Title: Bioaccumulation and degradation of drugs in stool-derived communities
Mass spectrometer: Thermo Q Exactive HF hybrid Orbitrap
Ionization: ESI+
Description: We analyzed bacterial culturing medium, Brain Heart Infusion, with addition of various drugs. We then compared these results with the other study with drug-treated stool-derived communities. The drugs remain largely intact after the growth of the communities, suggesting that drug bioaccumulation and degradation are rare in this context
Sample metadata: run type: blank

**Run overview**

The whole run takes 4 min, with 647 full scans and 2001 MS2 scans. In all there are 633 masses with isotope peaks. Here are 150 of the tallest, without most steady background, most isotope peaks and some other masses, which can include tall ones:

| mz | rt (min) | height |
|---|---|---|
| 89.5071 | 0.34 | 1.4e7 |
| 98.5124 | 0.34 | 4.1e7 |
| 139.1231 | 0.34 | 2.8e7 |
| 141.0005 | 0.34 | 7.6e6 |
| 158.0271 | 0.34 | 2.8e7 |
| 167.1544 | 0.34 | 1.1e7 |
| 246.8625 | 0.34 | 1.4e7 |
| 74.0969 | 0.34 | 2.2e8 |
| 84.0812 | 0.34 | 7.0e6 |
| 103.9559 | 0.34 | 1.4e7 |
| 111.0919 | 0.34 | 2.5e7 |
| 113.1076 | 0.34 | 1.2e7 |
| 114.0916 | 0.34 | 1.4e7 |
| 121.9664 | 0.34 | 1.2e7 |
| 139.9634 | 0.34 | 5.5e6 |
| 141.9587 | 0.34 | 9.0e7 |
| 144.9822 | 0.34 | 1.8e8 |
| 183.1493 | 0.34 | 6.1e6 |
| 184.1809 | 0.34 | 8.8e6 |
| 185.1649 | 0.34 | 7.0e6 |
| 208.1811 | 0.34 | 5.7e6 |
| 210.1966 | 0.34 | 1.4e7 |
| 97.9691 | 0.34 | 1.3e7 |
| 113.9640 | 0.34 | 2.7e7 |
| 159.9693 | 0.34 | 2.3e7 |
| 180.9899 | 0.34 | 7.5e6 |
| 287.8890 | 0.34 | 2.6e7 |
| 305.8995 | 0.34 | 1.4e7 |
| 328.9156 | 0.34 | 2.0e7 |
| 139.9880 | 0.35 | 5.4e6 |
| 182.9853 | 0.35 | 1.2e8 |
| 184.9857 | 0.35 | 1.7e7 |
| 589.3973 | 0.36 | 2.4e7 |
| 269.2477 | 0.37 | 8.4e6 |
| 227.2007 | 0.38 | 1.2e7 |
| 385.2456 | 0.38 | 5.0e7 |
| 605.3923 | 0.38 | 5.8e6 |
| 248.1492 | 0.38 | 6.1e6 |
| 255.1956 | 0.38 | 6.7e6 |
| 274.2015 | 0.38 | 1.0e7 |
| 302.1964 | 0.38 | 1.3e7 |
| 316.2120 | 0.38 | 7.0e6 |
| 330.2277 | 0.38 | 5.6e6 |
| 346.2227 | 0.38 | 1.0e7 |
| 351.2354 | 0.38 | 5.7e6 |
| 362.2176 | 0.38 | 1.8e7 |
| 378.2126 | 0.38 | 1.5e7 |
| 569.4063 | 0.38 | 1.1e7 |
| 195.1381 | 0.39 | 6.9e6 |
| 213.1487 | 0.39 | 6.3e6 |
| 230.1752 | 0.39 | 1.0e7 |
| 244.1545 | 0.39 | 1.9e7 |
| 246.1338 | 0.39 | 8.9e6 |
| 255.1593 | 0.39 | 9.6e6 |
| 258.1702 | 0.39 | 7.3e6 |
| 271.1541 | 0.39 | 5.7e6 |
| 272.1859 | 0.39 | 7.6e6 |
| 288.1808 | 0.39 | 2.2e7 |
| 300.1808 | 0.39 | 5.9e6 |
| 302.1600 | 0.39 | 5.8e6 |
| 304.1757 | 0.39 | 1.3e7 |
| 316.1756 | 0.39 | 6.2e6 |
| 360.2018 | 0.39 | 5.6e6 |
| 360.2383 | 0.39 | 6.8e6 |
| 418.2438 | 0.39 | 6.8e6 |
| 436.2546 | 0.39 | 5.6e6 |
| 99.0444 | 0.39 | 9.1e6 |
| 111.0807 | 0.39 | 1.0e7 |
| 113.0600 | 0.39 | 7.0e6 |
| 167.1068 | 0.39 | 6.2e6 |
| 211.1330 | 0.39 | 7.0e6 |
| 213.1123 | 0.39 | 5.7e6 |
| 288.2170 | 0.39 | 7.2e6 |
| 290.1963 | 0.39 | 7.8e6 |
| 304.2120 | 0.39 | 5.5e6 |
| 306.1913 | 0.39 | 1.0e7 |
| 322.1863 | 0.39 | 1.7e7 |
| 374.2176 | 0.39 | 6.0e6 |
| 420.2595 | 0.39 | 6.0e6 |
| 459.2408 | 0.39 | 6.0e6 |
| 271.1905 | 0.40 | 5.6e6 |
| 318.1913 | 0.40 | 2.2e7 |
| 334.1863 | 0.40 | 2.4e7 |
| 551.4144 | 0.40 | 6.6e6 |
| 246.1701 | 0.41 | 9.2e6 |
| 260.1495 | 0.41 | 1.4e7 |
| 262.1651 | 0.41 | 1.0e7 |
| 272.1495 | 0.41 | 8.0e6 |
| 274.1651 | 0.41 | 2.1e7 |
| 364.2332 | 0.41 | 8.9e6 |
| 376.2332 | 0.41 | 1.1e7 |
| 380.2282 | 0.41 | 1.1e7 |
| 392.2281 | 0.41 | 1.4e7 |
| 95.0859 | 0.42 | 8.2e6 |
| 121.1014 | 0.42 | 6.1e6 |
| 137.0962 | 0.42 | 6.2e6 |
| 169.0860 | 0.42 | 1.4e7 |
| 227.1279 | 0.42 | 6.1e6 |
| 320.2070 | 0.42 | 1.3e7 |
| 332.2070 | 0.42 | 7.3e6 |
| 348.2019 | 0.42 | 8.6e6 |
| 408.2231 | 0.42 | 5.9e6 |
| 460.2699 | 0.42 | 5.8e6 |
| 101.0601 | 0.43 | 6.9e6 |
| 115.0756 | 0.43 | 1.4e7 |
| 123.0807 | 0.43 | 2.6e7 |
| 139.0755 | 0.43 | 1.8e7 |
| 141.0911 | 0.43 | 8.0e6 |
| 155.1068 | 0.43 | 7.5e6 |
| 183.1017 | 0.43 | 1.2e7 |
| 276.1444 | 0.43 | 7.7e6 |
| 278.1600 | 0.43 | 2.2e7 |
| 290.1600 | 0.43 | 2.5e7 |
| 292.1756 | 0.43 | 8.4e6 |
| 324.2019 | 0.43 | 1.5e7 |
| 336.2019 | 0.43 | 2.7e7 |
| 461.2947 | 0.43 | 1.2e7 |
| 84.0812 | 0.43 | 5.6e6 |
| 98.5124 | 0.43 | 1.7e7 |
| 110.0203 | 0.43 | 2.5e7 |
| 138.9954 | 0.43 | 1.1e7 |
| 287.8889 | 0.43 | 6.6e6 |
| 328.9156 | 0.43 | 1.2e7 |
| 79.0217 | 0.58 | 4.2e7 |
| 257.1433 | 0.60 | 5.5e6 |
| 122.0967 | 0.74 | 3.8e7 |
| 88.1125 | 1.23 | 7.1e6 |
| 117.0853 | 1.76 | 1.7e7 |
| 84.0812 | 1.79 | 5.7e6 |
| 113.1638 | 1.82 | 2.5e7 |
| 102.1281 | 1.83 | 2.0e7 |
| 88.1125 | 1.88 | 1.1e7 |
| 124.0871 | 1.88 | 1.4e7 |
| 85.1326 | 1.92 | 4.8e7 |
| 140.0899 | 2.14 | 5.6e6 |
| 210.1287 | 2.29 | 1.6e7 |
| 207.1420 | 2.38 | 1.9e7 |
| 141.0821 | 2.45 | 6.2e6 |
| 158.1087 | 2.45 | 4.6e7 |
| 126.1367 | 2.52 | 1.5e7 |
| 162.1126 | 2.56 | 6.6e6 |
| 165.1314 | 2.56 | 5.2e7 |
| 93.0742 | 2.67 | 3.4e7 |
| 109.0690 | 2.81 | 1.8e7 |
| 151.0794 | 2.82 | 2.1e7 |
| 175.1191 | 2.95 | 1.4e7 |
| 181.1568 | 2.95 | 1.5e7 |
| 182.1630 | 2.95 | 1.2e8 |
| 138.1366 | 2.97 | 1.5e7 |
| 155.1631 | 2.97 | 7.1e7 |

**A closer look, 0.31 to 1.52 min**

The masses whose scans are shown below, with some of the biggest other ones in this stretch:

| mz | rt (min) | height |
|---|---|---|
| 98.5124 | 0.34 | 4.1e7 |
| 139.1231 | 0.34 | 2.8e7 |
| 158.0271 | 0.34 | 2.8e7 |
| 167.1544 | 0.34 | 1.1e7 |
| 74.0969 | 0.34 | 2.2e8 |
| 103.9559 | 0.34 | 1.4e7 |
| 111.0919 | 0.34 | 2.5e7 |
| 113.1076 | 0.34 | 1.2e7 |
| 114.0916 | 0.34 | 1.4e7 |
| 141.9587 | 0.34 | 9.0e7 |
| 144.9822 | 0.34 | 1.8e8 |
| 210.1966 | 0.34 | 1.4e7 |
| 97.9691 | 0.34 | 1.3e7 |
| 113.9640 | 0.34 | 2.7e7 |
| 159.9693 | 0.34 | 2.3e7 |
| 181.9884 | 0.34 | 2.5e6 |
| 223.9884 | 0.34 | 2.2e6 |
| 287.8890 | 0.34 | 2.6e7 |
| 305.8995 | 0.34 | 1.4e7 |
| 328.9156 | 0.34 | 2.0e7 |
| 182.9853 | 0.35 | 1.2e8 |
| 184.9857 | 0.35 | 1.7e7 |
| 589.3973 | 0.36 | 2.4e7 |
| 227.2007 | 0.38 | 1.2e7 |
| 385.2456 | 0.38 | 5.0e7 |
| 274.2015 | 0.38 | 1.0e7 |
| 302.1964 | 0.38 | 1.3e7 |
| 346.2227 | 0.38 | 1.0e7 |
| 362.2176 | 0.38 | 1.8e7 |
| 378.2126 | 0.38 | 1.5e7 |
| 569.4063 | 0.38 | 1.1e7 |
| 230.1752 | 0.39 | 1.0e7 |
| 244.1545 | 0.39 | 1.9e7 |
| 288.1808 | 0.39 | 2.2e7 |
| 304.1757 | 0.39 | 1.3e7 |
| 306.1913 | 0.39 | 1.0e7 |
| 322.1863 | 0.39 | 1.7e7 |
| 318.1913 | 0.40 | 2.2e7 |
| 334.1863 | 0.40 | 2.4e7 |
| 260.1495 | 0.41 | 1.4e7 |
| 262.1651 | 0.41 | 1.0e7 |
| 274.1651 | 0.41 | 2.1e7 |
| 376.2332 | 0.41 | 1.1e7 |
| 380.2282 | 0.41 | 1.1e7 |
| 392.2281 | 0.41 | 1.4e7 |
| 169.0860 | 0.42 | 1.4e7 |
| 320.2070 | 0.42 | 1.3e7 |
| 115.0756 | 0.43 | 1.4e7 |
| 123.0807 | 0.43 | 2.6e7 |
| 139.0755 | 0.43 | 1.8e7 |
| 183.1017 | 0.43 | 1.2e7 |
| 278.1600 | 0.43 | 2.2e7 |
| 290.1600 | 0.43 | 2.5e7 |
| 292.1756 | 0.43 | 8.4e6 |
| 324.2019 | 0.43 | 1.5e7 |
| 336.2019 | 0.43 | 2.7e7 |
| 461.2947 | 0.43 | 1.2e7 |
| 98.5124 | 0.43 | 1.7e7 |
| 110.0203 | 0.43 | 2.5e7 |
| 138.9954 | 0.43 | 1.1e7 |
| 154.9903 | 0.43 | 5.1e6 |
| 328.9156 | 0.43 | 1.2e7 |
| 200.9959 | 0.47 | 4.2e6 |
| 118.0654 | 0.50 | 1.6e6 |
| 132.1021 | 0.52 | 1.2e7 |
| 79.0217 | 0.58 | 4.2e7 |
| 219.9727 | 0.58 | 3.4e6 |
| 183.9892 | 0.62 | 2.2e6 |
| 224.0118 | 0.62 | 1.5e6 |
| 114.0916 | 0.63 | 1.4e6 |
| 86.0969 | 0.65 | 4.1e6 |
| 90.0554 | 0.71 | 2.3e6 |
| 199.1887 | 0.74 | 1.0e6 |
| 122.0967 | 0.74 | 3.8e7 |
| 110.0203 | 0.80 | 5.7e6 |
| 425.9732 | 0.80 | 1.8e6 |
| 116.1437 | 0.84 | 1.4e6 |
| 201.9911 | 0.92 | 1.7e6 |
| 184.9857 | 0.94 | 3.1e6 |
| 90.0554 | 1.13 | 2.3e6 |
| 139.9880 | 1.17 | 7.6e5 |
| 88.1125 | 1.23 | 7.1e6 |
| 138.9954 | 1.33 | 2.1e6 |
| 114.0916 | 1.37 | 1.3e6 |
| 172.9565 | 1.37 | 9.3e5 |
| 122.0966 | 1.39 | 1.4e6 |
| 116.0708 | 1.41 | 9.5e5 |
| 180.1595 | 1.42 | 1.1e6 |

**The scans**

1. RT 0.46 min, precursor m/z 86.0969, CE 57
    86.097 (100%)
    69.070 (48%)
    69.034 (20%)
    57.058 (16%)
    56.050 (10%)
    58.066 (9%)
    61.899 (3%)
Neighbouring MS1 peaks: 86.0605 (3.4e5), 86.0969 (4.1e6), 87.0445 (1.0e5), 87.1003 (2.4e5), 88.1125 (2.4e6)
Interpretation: Likely formula C5H11N ([M+H]+, ion C5H12N+). (p = 0.79).
Peak assignments:
- 86.097 C5H12N+ precursor
- 69.070 C5H9+
- 58.066 C3H8N+
- 56.050 C3H6N+
Chance of each structure for C5H11N [M+H]+:
- 15% pentan-2-imine, CCCC(C)=N
- 10% Piperidine, C1CCNCC1
- 75% none of these

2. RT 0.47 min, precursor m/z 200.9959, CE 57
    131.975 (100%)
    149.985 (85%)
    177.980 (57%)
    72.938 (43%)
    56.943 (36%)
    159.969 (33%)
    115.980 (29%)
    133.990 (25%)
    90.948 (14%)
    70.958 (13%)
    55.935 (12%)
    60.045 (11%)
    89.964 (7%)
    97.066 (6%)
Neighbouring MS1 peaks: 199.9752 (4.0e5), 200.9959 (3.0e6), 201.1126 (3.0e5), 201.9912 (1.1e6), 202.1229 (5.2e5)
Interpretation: Likely inorganic or metal-containing ion. (p = 0.80)

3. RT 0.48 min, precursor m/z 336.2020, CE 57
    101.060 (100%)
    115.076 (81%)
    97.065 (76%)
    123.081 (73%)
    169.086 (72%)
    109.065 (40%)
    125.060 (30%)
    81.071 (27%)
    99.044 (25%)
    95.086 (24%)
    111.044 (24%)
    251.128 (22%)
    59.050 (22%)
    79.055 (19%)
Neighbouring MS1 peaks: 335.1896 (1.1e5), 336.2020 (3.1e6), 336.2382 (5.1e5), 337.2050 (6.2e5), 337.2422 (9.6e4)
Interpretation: Likely formula C15H26O7 ([M+NH4]+, ion C15H30NO7+). (p = 0.87).
Peak assignments:
- 251.128 C14H19O4+
- 169.086 C9H13O3+
- 125.060 C7H9O2+
- 123.081 C8H11O+
- 115.076 C6H11O2+
- 111.044 C6H7O2+
- 109.065 C7H9O+
- 101.060 C5H9O2+
- 99.044 C5H7O2+
- 97.065 C6H9O+
- 95.086 C7H11+
- 81.071 C6H9+
- 79.055 C6H7+
- 59.050 C3H7O+

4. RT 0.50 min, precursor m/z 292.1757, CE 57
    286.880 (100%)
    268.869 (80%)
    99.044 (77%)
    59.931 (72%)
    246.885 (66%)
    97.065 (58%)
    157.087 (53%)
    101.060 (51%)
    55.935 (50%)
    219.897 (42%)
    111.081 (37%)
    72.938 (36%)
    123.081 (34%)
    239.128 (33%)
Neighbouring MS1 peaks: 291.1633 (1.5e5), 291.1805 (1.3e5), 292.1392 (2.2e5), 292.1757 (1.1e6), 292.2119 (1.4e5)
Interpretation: Ion formula C13H26NO6+; adduct and structure open. This ion alone may not settle the call. Much of the strong signal is not assigned to this ion.

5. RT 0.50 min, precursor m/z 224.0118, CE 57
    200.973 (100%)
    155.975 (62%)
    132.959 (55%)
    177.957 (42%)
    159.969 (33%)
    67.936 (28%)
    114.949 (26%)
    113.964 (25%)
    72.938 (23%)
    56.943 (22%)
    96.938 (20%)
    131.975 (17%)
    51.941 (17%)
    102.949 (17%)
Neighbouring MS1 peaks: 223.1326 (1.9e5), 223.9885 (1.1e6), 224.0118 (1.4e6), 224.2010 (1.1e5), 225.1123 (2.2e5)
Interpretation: Likely inorganic or metal-containing ion. (p = 0.80)

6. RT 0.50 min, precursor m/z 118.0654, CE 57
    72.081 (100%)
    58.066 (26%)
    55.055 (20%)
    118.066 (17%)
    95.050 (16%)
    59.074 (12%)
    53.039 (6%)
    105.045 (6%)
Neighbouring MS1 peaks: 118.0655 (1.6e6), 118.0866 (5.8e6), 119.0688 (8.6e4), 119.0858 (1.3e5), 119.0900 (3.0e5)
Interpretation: Ion formula C8H8N+; adduct and structure open. Much of the strong signal is not assigned to this ion. The spectrum may be mixed.

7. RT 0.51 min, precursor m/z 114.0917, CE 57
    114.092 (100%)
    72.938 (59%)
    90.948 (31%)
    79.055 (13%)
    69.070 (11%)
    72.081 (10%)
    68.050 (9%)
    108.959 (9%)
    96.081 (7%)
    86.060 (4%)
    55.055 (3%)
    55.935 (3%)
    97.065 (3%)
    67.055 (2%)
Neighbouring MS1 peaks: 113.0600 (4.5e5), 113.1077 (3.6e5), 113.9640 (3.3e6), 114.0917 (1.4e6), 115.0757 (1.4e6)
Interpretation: Likely formula C6H11NO ([M+H]+, ion C6H12NO+). The spectrum may be mixed.

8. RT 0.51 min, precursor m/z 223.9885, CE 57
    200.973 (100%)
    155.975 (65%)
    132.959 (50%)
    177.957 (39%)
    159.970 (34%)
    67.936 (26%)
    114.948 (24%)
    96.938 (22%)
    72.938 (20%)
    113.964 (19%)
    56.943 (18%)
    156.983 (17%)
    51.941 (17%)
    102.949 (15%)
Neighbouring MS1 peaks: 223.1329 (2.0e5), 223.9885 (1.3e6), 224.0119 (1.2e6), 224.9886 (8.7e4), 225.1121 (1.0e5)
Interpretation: Likely inorganic or metal-containing ion. (p = 0.80)

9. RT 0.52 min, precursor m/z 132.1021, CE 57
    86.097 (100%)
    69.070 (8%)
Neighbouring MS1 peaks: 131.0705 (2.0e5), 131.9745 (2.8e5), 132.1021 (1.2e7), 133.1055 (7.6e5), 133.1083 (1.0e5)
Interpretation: [M+H]+ of C6H13NO2; a weak lead is Isoleucine, CCC(C)C(N)C(=O)O or something close to it. (p = 0.53). Class: Carboxylic acids and derivatives.
Peak assignments:
- 86.097 C5H12N+
- 69.070 C5H9+

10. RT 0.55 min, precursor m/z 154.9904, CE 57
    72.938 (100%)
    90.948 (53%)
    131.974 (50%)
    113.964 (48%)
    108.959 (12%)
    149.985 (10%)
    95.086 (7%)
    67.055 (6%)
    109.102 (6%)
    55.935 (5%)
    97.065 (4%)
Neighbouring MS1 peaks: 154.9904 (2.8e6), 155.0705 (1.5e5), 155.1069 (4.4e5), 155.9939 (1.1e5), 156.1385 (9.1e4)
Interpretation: Likely inorganic or metal-containing ion. (p = 0.80)

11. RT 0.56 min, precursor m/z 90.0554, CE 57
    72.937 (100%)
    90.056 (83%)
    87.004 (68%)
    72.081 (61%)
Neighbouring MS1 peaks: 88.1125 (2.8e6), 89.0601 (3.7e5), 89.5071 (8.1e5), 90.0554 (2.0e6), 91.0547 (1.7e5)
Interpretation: Best ion formula, uncertain: C3H8NO2+. Much of the strong signal is not assigned to this ion.

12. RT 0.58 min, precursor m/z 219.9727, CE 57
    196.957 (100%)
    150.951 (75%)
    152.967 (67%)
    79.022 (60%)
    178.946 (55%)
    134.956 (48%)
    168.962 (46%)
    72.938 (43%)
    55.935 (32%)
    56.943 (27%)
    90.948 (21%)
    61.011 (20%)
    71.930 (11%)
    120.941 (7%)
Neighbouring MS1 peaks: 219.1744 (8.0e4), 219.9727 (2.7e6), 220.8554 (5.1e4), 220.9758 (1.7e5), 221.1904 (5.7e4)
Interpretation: Likely inorganic or metal-containing ion. (p = 0.80)

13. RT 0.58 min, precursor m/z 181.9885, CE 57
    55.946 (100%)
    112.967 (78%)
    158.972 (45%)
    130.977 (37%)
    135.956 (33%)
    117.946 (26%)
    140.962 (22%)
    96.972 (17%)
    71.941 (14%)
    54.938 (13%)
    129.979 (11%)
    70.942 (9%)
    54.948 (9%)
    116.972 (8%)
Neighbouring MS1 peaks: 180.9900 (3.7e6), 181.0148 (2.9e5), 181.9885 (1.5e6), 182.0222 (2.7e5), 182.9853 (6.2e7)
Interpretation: Likely inorganic or metal-containing ion. (p = 0.80)

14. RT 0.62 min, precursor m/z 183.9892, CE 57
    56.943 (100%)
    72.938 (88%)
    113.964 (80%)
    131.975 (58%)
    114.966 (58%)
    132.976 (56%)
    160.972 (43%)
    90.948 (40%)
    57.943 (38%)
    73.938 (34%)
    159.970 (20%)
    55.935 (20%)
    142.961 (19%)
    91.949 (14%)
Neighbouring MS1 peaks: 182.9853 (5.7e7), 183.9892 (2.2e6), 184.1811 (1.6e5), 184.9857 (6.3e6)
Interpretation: Likely inorganic or metal-containing ion. (p = 0.80)

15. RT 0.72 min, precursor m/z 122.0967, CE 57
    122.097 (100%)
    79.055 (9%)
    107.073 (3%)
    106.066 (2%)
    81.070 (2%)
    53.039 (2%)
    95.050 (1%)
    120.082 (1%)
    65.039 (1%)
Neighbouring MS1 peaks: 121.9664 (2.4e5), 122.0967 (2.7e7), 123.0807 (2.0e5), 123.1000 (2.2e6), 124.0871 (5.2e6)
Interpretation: Tentatively 2,4,6-Trimethylpyridine, Cc1cc(C)nc(C)c1 (C8H11N, [M+H]+). (p = 0.51). Class: Pyridines and derivatives.
Peak assignments:
- 122.097 C8H12N+ precursor
- 107.073 C7H9N+•
- 106.066 C7H8N+
- 81.070 C6H9+
- 79.055 C6H7+
- 65.039 C5H5+
- 53.039 C4H5+
Chance of each structure for C8H11N [M+H]+:
- 51% 2,4,6-Trimethylpyridine, Cc1cc(C)nc(C)c1
- 6% 2,3,6-trimethylpyridine, Cc1ccc(C)c(C)n1
- 43% none of these

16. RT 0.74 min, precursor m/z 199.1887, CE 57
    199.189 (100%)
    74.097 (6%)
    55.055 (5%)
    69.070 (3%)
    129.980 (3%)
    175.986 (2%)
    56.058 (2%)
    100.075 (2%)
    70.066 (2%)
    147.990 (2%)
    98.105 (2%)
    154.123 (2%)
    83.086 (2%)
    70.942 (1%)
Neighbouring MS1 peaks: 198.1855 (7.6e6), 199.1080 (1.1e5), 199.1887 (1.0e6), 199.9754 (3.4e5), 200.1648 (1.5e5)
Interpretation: [M+H]+ of C12H23NO, probably Azacyclotridecan-2-one, O=C1CCCCCCCCCCCN1. What was isolated is the M+1 isotope of that ion. (p = 0.72)

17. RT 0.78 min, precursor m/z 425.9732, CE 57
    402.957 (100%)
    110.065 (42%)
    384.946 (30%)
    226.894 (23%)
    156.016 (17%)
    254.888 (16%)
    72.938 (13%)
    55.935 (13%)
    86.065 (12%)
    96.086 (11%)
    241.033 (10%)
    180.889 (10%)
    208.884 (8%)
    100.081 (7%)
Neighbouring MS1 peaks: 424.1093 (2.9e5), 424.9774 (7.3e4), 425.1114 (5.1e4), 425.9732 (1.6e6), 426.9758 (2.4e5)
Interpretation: Likely inorganic or metal-containing ion. (p = 0.80)

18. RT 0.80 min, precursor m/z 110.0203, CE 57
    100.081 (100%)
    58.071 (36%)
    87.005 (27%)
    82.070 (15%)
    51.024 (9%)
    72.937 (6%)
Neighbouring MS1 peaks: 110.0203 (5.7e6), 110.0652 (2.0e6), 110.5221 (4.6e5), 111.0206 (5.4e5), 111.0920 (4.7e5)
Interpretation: Likely inorganic or metal-containing ion. This scan alone may not settle the call. (p = 0.90)

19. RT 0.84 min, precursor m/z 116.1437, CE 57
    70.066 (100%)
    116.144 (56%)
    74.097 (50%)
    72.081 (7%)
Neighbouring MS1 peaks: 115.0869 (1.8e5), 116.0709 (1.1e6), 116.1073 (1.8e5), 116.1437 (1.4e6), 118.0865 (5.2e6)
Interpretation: Best ion formula, uncertain: C7H18N+.

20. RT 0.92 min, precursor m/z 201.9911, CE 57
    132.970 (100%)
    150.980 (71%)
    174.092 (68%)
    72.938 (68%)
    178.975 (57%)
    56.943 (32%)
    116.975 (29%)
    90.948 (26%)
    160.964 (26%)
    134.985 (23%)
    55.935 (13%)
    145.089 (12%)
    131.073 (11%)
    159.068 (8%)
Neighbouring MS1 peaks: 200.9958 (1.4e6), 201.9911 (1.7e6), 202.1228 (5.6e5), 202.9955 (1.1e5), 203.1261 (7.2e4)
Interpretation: Likely inorganic or metal-containing ion. (p = 0.80)

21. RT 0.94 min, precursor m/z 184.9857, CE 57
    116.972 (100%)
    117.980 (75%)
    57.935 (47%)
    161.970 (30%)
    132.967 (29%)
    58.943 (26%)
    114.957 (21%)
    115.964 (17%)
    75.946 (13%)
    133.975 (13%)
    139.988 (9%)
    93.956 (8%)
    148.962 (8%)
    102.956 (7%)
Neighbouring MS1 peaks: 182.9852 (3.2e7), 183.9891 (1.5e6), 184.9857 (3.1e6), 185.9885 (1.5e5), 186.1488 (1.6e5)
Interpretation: Likely inorganic or metal-containing ion. (p = 0.80)

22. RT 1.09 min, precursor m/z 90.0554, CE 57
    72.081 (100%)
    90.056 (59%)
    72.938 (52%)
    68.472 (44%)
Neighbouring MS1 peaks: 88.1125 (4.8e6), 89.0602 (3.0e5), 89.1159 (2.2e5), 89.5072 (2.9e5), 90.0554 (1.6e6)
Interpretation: Best ion formula, uncertain: C3H8NO2+. Much of the strong signal is not assigned to this ion.

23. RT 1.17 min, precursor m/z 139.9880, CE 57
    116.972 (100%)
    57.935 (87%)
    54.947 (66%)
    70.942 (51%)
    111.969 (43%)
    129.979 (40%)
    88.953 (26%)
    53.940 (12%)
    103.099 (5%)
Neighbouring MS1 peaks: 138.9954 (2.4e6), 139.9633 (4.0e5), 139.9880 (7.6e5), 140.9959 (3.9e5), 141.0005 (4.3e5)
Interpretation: Likely inorganic or metal-containing ion. (p = 0.80)

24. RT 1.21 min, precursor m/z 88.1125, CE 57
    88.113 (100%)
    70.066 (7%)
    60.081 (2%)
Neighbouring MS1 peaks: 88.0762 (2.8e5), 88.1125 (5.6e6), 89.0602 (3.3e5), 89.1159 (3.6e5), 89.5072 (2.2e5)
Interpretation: Likely formula C5H13N ([M+H]+, ion C5H14N+).

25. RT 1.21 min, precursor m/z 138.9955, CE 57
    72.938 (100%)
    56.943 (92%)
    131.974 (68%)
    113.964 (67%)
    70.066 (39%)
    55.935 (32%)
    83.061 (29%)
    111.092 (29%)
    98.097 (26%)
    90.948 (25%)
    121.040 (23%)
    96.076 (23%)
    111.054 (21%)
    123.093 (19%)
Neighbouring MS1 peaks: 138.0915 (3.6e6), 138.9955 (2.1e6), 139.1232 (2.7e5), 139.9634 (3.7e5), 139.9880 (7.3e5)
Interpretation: Likely inorganic or metal-containing ion. (p = 0.80)

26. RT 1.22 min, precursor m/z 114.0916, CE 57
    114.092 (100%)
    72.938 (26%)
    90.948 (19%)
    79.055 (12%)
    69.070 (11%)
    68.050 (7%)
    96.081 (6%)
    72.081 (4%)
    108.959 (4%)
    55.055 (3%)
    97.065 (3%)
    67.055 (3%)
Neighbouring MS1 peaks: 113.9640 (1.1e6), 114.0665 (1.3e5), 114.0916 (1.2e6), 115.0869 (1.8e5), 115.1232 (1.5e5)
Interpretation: Likely formula C6H11NO ([M+H]+, ion C6H12NO+). (p = 0.72) The spectrum may be mixed.
Peak assignments:
- 114.092 C6H12NO+ precursor
- 97.065 C6H9O+
- 96.081 C6H10N+
- 79.055 C6H7+
- 72.081 C4H10N+
- 69.070 C5H9+
- 68.050 C4H6N+
- 67.055 C5H7+
- 55.055 C4H7+
Chance of each structure for C6H11NO [M+H]+:
- 29% Caprolactam, OC1=NCCCCC1
- 3% cyclopentanecarboxamide, NC(=O)C1CCCC1
- 3% 2-hydroxyhexanenitrile, CCCCC(O)C#N
- 65% none of these

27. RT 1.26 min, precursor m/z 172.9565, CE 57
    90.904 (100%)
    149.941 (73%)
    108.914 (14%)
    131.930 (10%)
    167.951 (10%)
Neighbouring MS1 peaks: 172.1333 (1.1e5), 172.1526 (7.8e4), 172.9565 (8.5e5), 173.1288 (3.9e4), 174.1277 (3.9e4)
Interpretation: Likely inorganic or metal-containing ion. (p = 0.80)

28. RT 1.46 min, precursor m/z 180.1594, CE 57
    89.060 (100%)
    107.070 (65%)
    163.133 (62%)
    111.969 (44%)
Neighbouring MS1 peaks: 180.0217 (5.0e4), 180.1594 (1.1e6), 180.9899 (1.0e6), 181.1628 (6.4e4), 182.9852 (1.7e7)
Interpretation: Ion formula C8H22NO3+; adduct and structure open. (p = 0.92).
Peak assignments:
- 163.133 C8H19O3+
- 107.070 C4H11O3+
- 89.060 C4H9O2+

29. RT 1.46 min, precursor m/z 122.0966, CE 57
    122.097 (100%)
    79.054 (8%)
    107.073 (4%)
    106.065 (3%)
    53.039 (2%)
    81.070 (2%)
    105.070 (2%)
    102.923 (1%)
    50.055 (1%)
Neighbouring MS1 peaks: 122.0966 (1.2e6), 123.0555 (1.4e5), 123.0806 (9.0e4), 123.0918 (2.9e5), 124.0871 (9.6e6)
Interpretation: Ion formula C8H12N+; adduct and structure open. (p = 1.00).
Peak assignments:
- 122.097 C8H12N+ precursor
- 107.073 C7H9N+•
- 106.065 C7H8N+
- 105.070 C8H9+
- 81.070 C6H9+
- 79.054 C6H7+
- 53.039 C4H5+

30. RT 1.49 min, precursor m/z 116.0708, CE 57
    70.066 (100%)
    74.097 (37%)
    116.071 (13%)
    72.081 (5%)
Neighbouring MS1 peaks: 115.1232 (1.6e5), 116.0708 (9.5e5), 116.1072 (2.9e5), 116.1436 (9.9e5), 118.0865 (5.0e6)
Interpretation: Best structure, with high confidence: Proline, O=C(O)C1CCCN1 (C5H9NO2, [M+H]+). (p = 0.93). Class: Carboxylic acids and derivatives.
Peak assignments:
- 116.071 C5H10NO2+ precursor
- 72.081 C4H10N+
- 70.066 C4H8N+ pyrrolinium (proline/pyrrolidine immonium)
Chance of each structure for C5H9NO2 [M+H]+:
- 93% Proline, O=C(O)C1CCCN1
- 7% none of these

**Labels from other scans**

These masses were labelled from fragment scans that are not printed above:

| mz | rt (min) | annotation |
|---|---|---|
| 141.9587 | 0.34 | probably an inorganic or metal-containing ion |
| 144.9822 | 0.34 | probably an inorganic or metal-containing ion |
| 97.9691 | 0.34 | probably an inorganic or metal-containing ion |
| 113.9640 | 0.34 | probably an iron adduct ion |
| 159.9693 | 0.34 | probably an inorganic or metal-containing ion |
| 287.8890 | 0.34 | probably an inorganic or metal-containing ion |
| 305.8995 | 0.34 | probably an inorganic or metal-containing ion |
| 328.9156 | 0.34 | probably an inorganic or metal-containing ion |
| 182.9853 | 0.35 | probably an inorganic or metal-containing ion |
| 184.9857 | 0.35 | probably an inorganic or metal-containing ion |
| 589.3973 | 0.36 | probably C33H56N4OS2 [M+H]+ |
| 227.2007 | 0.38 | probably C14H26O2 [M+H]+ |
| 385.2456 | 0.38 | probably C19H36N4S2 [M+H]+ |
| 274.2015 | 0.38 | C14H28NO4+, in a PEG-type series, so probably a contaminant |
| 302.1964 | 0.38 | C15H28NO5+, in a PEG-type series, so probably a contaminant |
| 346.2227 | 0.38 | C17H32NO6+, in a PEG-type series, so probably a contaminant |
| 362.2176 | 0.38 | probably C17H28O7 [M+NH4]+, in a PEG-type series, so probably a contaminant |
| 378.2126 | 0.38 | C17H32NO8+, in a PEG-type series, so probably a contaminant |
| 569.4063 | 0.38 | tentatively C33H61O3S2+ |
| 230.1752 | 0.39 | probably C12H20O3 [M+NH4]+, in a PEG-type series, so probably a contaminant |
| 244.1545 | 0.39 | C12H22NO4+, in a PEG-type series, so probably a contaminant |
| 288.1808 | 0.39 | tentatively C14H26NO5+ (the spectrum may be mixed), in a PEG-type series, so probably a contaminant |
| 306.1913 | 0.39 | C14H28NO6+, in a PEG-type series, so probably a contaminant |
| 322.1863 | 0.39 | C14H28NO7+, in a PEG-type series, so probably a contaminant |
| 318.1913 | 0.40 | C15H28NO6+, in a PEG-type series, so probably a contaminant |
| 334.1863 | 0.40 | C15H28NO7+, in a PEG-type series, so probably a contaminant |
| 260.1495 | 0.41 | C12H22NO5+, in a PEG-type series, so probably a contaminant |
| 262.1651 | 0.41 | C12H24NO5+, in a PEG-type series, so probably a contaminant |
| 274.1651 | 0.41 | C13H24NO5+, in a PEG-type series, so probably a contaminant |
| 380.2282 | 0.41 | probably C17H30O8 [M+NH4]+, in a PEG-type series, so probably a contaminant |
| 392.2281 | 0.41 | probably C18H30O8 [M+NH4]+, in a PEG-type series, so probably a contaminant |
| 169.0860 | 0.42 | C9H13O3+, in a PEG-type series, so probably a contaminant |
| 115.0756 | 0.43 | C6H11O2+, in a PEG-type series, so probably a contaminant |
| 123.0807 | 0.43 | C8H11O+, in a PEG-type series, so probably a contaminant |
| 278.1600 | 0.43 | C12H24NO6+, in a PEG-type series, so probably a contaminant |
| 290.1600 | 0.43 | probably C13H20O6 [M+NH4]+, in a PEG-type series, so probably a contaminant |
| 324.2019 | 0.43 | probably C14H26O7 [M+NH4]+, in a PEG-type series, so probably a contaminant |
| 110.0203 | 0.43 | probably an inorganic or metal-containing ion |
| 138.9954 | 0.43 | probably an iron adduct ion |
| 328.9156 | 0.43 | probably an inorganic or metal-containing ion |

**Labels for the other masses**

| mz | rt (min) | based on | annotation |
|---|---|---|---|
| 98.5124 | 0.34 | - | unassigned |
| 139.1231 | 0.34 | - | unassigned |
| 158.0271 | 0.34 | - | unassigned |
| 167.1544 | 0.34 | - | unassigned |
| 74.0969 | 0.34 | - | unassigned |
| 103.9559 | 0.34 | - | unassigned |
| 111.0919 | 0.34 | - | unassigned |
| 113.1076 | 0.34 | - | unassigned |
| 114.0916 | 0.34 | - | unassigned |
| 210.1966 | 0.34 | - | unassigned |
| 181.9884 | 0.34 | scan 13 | probably an inorganic or metal-containing ion |
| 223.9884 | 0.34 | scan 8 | probably an inorganic or metal-containing ion |
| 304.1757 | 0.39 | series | probably a PEG-type polymer or detergent, in a series with steps of C2H4O |
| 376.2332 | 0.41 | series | probably a PEG-type polymer or detergent, in a series with steps of C2H4O |
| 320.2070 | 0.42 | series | probably a PEG-type polymer or detergent, in a series with steps of C2H4O |
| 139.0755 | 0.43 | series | probably a PEG-type polymer or detergent, in a series with steps of C2H4O |
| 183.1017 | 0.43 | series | probably a PEG-type polymer or detergent, in a series with steps of C2H4O |
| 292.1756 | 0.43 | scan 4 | probably C13H26NO6+ (the spectrum may be mixed), in a PEG-type series, so probably a contaminant |
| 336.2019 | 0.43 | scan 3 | probably C15H26O7 [M+NH4]+, in a PEG-type series, so probably a contaminant |
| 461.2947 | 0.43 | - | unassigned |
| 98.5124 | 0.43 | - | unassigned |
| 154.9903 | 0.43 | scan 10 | probably an inorganic or metal-containing ion |
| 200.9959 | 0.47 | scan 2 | probably an inorganic or metal-containing ion |
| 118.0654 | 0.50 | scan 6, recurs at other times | probably C8H8N+ (the spectrum may be mixed) (perhaps background, or a peak's tail) |
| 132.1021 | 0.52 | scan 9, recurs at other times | tentatively Isoleucine or an isomer, C6H13NO2 [M+H]+ (perhaps background, or a peak's tail) |
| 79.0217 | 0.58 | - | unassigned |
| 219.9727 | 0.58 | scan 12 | probably an inorganic or metal-containing ion |
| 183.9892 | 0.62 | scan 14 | probably an inorganic or metal-containing ion |
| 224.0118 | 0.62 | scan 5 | probably an inorganic or metal-containing ion |
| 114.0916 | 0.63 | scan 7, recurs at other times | probably C6H11NO [M+H]+ (the spectrum may be mixed) (perhaps background, or a peak's tail) |
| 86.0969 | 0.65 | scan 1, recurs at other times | probably C5H11N [M+H]+ (perhaps background, or a peak's tail) |
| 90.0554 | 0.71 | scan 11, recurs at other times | tentatively C3H8NO2+ (the spectrum may be mixed) (perhaps background, or a peak's tail) |
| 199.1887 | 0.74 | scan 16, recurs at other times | perhaps an isotope peak of C12H24NO+ (perhaps background, or a peak's tail) |
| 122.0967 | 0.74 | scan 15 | tentatively 2,4,6-Trimethylpyridine, C8H11N [M+H]+, usually a lab contaminant |
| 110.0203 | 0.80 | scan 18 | probably an inorganic or metal-containing ion |
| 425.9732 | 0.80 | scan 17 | probably an inorganic or metal-containing ion |
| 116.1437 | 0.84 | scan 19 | tentatively C7H18N+ |
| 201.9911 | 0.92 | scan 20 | probably an inorganic or metal-containing ion |
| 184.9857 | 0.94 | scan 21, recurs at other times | probably an inorganic or metal-containing ion (perhaps background, or a peak's tail) |
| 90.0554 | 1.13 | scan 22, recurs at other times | tentatively C3H8NO2+ (the spectrum may be mixed) (perhaps background, or a peak's tail) |
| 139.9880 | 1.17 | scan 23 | probably an inorganic or metal-containing ion |
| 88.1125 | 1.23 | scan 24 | probably C5H13N [M+H]+ |
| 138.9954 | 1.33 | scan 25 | probably an inorganic or metal-containing ion |
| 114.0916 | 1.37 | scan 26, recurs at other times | probably C6H11NO [M+H]+ (the spectrum may be mixed) (perhaps background, or a peak's tail) |
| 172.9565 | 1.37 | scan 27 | probably an inorganic or metal-containing ion |
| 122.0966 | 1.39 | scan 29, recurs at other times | C8H12N+ (perhaps background, or a peak's tail) |
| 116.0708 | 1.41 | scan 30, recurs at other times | Proline, C5H9NO2 [M+H]+ (perhaps background, or a peak's tail) |
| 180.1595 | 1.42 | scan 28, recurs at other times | C8H22NO3+ (perhaps background, or a peak's tail) |